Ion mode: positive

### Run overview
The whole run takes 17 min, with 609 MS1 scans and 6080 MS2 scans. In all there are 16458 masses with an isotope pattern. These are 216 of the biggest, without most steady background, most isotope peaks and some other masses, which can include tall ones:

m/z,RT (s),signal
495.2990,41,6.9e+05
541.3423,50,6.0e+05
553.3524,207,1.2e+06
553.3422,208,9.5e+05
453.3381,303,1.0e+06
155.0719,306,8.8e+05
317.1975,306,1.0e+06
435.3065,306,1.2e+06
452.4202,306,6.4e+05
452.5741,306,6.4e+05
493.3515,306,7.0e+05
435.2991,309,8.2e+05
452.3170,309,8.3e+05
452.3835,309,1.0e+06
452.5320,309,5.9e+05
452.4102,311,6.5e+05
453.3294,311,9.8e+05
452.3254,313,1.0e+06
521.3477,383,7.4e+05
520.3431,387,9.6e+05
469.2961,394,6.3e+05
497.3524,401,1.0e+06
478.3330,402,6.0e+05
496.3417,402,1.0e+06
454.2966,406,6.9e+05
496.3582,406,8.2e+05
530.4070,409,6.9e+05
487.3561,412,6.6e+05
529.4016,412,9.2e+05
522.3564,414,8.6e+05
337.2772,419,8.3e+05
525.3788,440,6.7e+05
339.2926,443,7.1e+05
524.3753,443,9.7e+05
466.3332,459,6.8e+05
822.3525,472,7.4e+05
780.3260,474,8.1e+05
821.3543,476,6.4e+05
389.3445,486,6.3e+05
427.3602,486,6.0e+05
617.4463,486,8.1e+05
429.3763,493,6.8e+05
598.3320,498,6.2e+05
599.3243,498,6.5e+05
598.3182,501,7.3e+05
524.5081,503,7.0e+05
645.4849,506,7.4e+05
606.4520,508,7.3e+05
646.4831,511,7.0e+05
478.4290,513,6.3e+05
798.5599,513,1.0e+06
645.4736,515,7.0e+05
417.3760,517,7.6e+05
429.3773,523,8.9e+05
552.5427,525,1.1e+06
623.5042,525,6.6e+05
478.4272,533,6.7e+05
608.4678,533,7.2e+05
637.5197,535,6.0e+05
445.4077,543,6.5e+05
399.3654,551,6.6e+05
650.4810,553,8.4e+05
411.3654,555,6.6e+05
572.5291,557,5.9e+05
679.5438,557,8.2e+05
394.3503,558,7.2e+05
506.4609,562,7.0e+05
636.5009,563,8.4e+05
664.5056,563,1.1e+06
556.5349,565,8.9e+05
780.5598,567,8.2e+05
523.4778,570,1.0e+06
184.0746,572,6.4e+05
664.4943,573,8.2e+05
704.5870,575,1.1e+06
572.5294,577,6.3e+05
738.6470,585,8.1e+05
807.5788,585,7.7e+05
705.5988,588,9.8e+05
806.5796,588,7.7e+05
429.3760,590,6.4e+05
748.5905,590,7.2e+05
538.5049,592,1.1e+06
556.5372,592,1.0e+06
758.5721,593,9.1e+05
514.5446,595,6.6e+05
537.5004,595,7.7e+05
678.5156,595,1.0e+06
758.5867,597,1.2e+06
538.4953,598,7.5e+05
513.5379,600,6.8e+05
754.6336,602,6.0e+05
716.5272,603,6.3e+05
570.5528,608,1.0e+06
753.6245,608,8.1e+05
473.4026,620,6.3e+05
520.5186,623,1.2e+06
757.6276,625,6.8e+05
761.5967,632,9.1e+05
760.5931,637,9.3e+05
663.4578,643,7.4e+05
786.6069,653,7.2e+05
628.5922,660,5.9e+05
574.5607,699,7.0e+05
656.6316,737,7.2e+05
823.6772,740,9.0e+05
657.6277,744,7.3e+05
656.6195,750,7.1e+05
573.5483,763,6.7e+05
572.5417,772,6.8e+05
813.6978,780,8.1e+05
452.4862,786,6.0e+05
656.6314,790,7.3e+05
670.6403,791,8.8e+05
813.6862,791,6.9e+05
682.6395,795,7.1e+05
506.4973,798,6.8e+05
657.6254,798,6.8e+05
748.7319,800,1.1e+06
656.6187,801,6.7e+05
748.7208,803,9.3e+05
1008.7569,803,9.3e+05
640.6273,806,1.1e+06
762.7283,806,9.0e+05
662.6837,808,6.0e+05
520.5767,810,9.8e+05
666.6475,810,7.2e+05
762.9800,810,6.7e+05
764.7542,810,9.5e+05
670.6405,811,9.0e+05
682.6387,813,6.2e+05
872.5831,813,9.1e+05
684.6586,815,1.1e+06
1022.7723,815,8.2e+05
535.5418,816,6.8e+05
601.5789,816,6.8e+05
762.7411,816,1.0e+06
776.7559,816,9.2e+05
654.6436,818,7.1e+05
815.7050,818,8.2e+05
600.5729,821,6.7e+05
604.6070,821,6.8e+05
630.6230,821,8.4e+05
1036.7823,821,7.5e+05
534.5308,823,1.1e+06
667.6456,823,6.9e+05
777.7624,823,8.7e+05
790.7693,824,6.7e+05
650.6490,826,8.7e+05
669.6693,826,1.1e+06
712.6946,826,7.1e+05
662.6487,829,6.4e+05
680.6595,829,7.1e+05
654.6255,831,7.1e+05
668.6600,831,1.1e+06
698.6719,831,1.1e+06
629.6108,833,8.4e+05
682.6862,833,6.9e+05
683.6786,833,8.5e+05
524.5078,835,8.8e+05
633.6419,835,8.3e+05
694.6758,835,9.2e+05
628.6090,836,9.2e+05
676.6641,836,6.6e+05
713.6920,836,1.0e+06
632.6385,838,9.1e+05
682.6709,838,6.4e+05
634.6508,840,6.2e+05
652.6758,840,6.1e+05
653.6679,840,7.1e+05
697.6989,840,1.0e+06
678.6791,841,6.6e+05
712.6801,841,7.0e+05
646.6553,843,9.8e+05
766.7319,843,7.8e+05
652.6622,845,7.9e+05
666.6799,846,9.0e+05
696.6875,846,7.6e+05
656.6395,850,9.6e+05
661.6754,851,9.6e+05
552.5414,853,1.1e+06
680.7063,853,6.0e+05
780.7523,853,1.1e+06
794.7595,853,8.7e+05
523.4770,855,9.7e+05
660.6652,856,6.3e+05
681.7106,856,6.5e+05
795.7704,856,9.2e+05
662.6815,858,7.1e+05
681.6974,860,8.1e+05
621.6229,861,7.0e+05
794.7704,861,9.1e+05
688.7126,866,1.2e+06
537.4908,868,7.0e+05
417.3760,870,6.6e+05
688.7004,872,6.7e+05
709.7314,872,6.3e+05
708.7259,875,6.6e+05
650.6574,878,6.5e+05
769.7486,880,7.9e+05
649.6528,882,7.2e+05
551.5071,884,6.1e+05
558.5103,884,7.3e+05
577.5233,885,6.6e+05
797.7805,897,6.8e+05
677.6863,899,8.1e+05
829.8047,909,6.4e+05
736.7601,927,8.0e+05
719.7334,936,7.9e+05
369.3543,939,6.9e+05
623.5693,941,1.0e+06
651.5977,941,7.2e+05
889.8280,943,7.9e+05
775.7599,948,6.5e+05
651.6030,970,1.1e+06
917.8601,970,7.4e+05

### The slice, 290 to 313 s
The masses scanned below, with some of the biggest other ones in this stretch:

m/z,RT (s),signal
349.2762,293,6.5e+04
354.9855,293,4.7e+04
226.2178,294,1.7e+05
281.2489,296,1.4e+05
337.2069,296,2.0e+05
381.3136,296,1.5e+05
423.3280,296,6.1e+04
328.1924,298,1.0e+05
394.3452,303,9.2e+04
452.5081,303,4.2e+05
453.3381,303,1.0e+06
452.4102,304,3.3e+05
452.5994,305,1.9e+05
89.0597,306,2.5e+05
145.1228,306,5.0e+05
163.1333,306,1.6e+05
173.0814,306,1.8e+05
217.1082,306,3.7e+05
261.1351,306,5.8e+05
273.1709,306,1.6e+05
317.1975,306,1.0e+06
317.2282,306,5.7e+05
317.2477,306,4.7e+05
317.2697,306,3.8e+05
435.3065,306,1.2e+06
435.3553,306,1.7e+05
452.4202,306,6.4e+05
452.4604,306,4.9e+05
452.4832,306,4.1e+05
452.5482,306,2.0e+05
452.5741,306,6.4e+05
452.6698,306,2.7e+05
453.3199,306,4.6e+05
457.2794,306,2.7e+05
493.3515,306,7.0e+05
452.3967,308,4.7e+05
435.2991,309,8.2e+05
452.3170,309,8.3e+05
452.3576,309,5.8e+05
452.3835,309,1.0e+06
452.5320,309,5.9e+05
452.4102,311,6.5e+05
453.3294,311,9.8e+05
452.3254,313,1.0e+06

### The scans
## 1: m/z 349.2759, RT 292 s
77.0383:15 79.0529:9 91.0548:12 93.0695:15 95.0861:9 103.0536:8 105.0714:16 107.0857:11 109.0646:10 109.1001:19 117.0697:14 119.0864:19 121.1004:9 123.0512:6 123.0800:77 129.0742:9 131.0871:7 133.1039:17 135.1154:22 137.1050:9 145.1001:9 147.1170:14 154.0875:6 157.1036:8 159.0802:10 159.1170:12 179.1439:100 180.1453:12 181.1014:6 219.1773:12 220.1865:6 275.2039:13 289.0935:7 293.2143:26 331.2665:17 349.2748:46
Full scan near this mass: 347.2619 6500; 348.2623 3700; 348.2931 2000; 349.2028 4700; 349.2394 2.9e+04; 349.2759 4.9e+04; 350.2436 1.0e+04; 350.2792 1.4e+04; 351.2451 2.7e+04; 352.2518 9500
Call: Ion formula C22H37O3+; adduct and structure open. (p = 0.99).
Assigned peaks:
- 77.0383 C6H5+
- 91.0548 C7H7+
- 93.0695 C7H9+
- 95.0861 C7H11+
- 103.0536 C8H7+
- 107.0857 C8H11+
- 109.0646 C7H9O+
- 117.0697 C9H9+
- 119.0864 C9H11+
- 123.0800 C8H11O+
- 147.1170 C11H15+
- 159.0802 C11H11O+
- 159.1170 C12H15+ (loss of C10H22O3)
- 179.1439 C12H19O+ (loss of C10H18O2)
- 181.1014 C14H13+
- 331.2665 C22H35O2+ (loss of H2O)
- 349.2748 C22H37O3+ precursor

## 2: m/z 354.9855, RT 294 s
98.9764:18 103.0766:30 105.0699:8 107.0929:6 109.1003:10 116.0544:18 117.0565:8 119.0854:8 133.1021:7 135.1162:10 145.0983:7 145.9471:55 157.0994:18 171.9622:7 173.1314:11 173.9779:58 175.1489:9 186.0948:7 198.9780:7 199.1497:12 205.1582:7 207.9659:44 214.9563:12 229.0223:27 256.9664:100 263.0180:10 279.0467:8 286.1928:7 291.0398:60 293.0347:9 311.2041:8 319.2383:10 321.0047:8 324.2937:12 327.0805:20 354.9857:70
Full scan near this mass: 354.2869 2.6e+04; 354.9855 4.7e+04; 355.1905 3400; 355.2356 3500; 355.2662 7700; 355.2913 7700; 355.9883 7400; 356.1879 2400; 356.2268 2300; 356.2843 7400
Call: Small ions: 133.1021 C10H13+, 119.0854 C9H11+, 105.0699 C8H9+, 103.0766 C5H11O2+. No confident formula. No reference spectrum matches. The spectrum may be mixed.

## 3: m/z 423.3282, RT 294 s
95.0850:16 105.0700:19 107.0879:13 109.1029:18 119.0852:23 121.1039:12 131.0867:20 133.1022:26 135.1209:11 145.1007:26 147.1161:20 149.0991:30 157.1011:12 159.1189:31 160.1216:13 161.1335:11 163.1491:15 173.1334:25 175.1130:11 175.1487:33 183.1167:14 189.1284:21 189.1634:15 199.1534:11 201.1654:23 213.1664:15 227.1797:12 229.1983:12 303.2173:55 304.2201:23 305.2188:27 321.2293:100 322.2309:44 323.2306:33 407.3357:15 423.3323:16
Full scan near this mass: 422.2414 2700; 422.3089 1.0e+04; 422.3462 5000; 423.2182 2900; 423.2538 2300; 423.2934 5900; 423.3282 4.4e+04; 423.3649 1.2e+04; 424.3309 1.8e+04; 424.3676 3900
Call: Ion formula probably C29H43O2+.

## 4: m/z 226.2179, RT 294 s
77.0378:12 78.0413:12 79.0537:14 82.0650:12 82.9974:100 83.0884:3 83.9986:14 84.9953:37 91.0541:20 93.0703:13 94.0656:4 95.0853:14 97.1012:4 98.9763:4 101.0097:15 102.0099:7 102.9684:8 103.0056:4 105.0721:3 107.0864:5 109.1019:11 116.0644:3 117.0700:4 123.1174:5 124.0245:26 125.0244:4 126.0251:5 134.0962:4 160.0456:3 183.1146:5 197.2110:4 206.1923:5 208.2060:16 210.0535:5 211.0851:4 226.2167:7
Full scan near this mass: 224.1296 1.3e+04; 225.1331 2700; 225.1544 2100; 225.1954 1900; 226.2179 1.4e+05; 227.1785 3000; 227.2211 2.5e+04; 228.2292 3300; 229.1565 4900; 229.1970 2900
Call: Ion formula probably C14H28NO+. This spectrum alone may not be enough to confirm it. Much of the strong signal is not assigned to this ion.

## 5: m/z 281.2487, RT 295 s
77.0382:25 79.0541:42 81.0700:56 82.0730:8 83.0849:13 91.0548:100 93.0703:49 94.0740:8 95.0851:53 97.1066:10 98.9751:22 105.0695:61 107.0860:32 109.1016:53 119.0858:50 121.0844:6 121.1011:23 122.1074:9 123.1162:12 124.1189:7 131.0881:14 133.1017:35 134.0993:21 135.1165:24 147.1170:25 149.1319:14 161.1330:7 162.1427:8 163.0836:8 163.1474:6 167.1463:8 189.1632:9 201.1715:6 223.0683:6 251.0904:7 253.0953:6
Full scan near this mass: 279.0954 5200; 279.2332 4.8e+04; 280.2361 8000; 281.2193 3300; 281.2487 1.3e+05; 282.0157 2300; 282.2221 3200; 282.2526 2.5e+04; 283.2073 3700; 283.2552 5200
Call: Ion formula C18H33O2+; adduct and structure open. (p = 1.00).
Assigned peaks:
- 77.0382 C6H5+
- 79.0541 C6H7+
- 81.0700 C6H9+
- 83.0849 C6H11+ (loss of C12H22O2)
- 91.0548 C7H7+
- 93.0703 C7H9+ (loss of C11H24O2)
- 95.0851 C7H11+ (loss of C11H22O2)
- 105.0695 C8H9+
- 107.0860 C8H11+ (loss of C10H22O2)
- 109.1016 C8H13+ (loss of C10H20O2)
- 119.0858 C9H11+
- 121.1011 C9H13+ (loss of C9H20O2)
- 123.1162 C9H15+ (loss of C9H18O2)
- 133.1017 C10H13+
- 135.1165 C10H15+ (loss of C8H18O2)
- 147.1170 C11H15+

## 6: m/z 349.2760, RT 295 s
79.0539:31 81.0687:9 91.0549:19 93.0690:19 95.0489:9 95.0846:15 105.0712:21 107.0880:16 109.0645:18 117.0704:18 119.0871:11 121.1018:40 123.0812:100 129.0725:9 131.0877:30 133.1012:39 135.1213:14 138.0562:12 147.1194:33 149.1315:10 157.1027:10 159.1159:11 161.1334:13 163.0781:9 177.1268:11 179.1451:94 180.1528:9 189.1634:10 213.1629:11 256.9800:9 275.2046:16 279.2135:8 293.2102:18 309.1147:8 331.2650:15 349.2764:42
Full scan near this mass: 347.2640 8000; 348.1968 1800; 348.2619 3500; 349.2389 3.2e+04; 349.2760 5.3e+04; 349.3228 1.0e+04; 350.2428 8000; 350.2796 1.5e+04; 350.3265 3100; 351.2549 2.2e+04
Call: Ion formula C22H37O3+; adduct and structure open. (p = 0.97).
Possible structures for C22H36O3 [M+H]+ (probability):
- 12,15-Epoxy-13,14-dimethyleicosa-10,12,14-trienoic acid, CCCCCc1oc(C=CCCCCCCCCC(=O)O)c(C)c1C, p=0.06
- C=CCCC=C(C)CC(C)C=CC=CCC1CC(O)C(C)C(C)(O)O1, p=0.04
- other, p=0.90
Assigned peaks:
- 79.0539 C6H7+
- 91.0549 C7H7+
- 95.0489 C6H7O+
- 105.0712 C8H9+
- 109.0645 C7H9O+
- 117.0704 C9H9+
- 121.1018 C9H13+
- 123.0812 C8H11O+
- 133.1012 C10H13+
- 157.1027 C12H13+
- 161.1334 C12H17+ (loss of C10H20O3)
- 177.1268 C12H17O+ (loss of C10H20O2)
- 189.1634 C14H21+ (loss of C8H16O3)
- 279.2135 C21H27+
- 293.2102 C18H29O3+ (loss of C4H8)
- 331.2650 C22H35O2+ (loss of H2O)
- 349.2764 C22H37O3+ precursor

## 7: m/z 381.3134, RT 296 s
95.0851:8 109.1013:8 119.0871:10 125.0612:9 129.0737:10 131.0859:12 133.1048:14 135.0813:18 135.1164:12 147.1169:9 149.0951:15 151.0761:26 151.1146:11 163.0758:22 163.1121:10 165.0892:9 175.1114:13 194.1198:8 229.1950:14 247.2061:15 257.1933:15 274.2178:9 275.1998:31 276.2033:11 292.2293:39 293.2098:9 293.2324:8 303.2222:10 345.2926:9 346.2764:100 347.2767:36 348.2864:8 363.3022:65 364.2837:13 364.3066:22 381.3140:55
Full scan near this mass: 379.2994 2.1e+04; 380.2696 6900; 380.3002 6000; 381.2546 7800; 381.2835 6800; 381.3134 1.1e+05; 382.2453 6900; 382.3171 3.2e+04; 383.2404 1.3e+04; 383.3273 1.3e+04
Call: Ion formula probably C22H41N2O3+. (p = 0.55).
Assigned peaks:
- 95.0851 C7H11+
- 109.1013 C8H13+
- 125.0612 C7H9O2+
- 131.0859 C10H11+
- 135.0813 C9H11O+
- 135.1164 C10H15+
- 147.1169 C11H15+
- 151.0761 C9H11O2+
- 163.0758 C10H11O2+
- 163.1121 C11H15O+
- 175.1114 C12H15O+
- 247.2061 C17H27O+ (loss of C5H14N2O2)
- 292.2293 C18H30NO2+ (loss of C4H11NO)
- 345.2926 C22H37N2O+ (loss of 2 H2O)
- 346.2764 C22H36NO2+ (loss of H2O + NH3)
- 363.3022 C22H39N2O2+ (loss of H2O)
- 364.2837 C22H38NO3+ (loss of NH3)
- 381.3140 C22H41N2O3+ precursor

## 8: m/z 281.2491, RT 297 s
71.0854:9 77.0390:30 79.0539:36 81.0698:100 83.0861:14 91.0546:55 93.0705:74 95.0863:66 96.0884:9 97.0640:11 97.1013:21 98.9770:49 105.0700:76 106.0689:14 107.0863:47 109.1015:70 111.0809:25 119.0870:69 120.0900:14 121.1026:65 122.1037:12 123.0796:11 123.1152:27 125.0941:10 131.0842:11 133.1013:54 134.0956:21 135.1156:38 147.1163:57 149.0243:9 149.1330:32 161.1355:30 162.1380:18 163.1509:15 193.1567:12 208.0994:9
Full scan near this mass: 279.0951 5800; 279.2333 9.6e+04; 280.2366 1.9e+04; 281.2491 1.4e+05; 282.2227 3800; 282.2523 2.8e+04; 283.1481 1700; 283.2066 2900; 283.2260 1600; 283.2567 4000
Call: A weak lead: FA 18:2, C18H32O2, [M+H]+. (p = 0.56).
Assigned peaks:
- 71.0854 C5H11+
- 77.0390 C6H5+
- 79.0539 C6H7+
- 81.0698 C6H9+
- 83.0861 C6H11+ (loss of C12H22O2)
- 91.0546 C7H7+
- 93.0705 C7H9+ (loss of C11H24O2)
- 95.0863 C7H11+ (loss of C11H22O2)
- 97.1013 C7H13+ (loss of C11H20O2)
- 105.0700 C8H9+
- 107.0863 C8H11+ (loss of C10H22O2)
- 109.1015 C8H13+ (loss of C10H20O2)
- 111.0809 C7H11O+ (loss of C11H22O)
- 119.0870 C9H11+
- 121.1026 C9H13+ (loss of C9H20O2)
- 133.1013 C10H13+
- 147.1163 C11H15+
- 149.1330 C11H17+ (loss of C7H16O2)

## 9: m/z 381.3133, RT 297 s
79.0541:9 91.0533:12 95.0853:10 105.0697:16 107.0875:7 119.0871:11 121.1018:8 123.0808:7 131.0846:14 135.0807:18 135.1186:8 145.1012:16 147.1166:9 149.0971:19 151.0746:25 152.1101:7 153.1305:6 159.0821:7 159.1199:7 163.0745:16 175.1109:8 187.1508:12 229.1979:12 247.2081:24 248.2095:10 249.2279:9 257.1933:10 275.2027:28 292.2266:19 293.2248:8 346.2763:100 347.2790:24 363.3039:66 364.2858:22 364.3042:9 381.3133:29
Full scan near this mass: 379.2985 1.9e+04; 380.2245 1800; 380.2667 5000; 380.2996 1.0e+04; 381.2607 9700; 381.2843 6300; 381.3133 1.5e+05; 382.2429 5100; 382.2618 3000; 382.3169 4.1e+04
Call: Ion formula C22H41N2O3+; adduct and structure open. (p = 0.98).
Assigned peaks:
- 79.0541 C6H7+
- 95.0853 C7H11+
- 105.0697 C8H9+
- 121.1018 C9H13+
- 123.0808 C8H11O+
- 135.0807 C9H11O+
- 145.1012 C11H13+
- 147.1166 C11H15+
- 149.0971 C10H13O+
- 247.2081 C17H27O+ (loss of C5H14N2O2)
- 292.2266 C18H30NO2+ (loss of C4H11NO)
- 293.2248 C17H29N2O2+ (loss of C5H12O)
- 346.2763 C22H36NO2+ (loss of H2O + NH3)
- 363.3039 C22H39N2O2+ (loss of H2O)
- 364.2858 C22H38NO3+ (loss of NH3)
- 381.3133 C22H41N2O3+ precursor

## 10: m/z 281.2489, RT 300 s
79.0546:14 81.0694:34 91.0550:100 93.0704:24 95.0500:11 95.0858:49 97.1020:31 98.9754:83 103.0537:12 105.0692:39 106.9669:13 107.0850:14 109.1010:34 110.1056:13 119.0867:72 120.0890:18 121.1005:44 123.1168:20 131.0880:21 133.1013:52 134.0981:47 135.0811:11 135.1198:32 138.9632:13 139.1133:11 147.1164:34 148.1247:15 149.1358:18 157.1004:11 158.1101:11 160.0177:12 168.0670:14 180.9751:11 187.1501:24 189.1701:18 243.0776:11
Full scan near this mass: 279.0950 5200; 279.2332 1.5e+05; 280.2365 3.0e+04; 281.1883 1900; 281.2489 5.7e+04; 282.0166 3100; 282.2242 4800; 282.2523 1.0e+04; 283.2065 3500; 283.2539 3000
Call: Ion formula C18H33O2+; adduct and structure open. (p = 0.98).
Assigned peaks:
- 79.0546 C6H7+
- 81.0694 C6H9+
- 91.0550 C7H7+
- 93.0704 C7H9+ (loss of C11H24O2)
- 95.0500 C6H7O+ (loss of C12H26O)
- 95.0858 C7H11+ (loss of C11H22O2)
- 97.1020 C7H13+ (loss of C11H20O2)
- 103.0537 C8H7+
- 105.0692 C8H9+
- 107.0850 C8H11+ (loss of C10H22O2)
- 109.1010 C8H13+ (loss of C10H20O2)
- 119.0867 C9H11+
- 123.1168 C9H15+ (loss of C9H18O2)
- 133.1013 C10H13+
- 135.0811 C9H11O+
- 139.1133 C9H15O+ (loss of C9H18O)
- 147.1164 C11H15+
- 148.1247 C11H16+•

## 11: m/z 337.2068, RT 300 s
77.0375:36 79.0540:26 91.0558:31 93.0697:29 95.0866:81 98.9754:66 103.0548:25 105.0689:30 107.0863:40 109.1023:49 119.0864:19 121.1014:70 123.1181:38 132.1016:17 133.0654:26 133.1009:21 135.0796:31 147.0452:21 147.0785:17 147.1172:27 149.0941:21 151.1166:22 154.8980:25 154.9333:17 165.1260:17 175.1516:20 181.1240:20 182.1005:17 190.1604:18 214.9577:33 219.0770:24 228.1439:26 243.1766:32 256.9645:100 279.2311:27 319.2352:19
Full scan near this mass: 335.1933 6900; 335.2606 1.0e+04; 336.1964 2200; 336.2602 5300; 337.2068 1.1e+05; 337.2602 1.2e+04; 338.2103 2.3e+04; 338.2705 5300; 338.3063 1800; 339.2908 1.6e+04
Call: Neutral losses: C6H10O5 to 175.1516. Small ions: 147.1172 C11H15+, 133.1009 C10H13+, 123.1181 C9H15+, 121.1014 C9H13+, 119.0864 C9H11+, 109.1023 C8H13+, 107.0863 C8H11+, 103.0548 C8H7+, 95.0866 C7H11+, 93.0697 C7H9+, 79.0540 C6H7+. No confident formula. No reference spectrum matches.

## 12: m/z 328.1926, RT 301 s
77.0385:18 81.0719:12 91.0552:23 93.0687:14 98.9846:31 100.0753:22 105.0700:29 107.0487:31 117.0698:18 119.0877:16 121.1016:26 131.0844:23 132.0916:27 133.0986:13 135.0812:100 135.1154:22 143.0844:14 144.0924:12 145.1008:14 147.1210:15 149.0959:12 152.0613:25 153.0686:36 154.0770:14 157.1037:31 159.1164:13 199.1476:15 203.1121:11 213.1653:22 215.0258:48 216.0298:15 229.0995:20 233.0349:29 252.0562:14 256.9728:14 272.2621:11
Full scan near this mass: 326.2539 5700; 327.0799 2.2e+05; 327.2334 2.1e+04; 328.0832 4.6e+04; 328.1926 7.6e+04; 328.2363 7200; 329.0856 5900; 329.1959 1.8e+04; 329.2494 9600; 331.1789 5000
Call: Ion formula probably C20H26NO3+.

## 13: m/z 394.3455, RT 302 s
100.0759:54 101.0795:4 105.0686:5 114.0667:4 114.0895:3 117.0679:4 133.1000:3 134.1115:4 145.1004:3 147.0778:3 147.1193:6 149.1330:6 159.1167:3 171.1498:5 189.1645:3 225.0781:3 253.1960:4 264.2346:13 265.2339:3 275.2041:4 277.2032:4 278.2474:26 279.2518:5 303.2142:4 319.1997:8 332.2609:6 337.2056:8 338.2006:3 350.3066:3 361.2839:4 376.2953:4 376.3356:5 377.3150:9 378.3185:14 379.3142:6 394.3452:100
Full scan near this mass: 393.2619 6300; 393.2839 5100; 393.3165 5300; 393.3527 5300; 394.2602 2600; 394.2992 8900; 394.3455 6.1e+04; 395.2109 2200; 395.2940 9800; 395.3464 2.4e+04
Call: Formula candidates: C23H44N3O2+, score 0.93. If right, neutral C23H43N3O2, [M+H]+. Assuming C23H44N3O2+: fragments: 377.3150 C23H41N2O2+, 376.3356 C23H42N3O+, 350.3066 C22H40NO2+, 278.2474 C18H32NO+, 264.2346 C17H30NO+, 189.1645 C14H21+, 171.1498 C9H19N2O+, 159.1167 C12H15+, 149.1330 C11H17+, 114.0667 C4H8N3O+, 100.0759 C5H10NO+. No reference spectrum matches.

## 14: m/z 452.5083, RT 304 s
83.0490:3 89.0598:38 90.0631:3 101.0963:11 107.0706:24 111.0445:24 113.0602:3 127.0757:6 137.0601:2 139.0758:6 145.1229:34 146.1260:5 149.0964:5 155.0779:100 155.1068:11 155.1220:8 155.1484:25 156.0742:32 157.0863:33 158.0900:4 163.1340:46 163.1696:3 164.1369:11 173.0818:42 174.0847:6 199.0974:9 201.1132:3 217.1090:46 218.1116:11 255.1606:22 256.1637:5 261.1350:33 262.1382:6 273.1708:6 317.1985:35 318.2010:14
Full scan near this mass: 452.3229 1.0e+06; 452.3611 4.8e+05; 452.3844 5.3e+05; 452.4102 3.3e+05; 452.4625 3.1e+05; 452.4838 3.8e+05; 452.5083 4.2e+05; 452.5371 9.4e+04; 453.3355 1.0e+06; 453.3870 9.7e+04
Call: Small ions: 163.1340 C8H19O3+, 107.0706 C4H11O3+, 89.0598 C4H9O2+. No confident formula. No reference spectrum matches. The spectrum may be mixed.

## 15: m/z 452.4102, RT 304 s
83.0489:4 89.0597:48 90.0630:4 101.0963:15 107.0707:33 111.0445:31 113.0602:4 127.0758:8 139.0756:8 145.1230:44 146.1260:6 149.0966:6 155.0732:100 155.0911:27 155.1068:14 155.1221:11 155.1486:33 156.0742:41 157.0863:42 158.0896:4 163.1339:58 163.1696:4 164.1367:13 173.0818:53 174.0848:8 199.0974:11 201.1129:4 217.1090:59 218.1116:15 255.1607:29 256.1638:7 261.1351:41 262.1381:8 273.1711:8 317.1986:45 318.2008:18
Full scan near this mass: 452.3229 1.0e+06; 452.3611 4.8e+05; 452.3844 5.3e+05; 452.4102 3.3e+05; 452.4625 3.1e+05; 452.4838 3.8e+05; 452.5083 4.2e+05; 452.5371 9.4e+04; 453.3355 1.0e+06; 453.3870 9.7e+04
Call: Small ions: 163.1339 C8H19O3+, 107.0707 C4H11O3+, 89.0597 C4H9O2+. No confident formula. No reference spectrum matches. The spectrum may be mixed.

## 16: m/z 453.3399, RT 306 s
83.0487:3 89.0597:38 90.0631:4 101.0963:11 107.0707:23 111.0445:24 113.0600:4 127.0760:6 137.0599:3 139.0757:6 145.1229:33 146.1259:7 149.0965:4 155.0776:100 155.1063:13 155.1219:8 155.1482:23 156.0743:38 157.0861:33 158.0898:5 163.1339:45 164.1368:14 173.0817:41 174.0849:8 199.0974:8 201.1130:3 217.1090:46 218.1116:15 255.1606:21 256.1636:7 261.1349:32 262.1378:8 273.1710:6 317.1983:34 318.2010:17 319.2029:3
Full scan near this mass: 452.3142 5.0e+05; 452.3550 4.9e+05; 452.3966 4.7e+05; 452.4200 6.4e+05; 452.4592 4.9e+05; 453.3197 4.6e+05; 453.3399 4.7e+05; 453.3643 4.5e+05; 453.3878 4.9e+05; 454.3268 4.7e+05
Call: Small ions: 163.1339 C8H19O3+, 107.0707 C4H11O3+, 89.0597 C4H9O2+. No confident formula. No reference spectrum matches. The spectrum may be mixed.

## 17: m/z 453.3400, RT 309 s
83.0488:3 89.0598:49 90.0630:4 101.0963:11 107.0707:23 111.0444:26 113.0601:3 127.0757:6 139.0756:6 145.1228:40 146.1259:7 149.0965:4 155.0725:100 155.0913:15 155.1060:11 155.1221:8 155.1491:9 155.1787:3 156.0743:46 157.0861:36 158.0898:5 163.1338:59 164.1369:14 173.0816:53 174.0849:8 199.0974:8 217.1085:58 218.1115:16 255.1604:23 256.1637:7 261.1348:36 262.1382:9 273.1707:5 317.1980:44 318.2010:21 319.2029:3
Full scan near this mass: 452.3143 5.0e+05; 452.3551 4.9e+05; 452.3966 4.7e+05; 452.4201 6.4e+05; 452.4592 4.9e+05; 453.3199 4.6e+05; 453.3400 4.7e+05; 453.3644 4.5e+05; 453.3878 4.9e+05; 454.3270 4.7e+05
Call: Small ions: 163.1338 C8H19O3+, 107.0707 C4H11O3+, 89.0598 C4H9O2+. No confident formula. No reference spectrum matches. The spectrum may be mixed.

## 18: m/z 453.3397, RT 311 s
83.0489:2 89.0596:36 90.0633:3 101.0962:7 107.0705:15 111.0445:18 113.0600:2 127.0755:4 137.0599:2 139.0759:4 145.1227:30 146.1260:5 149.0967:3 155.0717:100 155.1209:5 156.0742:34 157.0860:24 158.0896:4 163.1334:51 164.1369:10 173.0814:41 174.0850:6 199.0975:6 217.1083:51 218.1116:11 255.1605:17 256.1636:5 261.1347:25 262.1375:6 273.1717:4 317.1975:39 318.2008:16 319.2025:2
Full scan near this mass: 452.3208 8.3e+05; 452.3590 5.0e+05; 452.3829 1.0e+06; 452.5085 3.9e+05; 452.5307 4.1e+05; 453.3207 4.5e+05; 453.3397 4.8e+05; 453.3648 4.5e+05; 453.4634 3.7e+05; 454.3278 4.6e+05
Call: Small ions: 163.1334 C8H19O3+, 155.0717 C8H11O3+, 107.0705 C4H11O3+, 89.0596 C4H9O2+. No confident formula. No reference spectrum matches. The spectrum may be mixed.

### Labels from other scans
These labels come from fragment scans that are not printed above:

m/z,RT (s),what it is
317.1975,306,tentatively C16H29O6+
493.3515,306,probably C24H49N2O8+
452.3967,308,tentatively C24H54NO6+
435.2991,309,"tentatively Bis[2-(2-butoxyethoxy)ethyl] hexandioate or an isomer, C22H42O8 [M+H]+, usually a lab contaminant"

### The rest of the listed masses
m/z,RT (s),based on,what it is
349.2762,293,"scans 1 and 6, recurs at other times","C22H37O3+ (perhaps background, or a peak's tail)"
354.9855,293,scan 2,unknown
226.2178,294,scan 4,tentatively C14H28NO+ (the spectrum may be mixed)
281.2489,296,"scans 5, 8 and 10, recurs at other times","tentatively FA 18:2, C18H32O2 [M+H]+ (perhaps background, or a peak's tail)"
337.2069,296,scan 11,unknown
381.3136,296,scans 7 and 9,tentatively C22H41N2O3+
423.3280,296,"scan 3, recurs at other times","tentatively C29H43O2+ (perhaps background, or a peak's tail)"
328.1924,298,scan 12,tentatively C20H26NO3+
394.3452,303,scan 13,unknown
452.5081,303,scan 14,unknown
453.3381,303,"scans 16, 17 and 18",unknown
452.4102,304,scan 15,unknown
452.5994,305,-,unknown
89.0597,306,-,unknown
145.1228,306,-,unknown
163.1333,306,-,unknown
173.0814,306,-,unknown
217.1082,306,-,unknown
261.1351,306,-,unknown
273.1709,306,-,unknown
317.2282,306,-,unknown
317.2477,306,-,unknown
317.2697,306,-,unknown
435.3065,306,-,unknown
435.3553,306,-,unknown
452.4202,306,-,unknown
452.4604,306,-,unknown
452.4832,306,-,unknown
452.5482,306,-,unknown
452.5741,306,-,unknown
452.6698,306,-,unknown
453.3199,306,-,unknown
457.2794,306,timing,"probably [M+Na]+ of the molecule that gives 435.2991 (tentatively Bis[2-(2-butoxyethoxy)ethyl] hexandioate or an isomer), usually a lab contaminant"
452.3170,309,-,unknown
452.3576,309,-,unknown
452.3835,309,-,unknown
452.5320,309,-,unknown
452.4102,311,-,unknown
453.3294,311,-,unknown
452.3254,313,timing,"probably [M+NH4]+ of the molecule that gives 435.2991 (tentatively Bis[2-(2-butoxyethoxy)ethyl] hexandioate or an isomer), usually a lab contaminant"

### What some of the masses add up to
- At 309 s, 3 masses probably come from one molecule, tentatively Bis[2-(2-butoxyethoxy)ethyl] hexandioate or an isomer (C22H42O8), usually a lab contaminant: 435.2991 [M+H]+, 457.2794 [M+Na]+ and 452.3254 [M+NH4]+.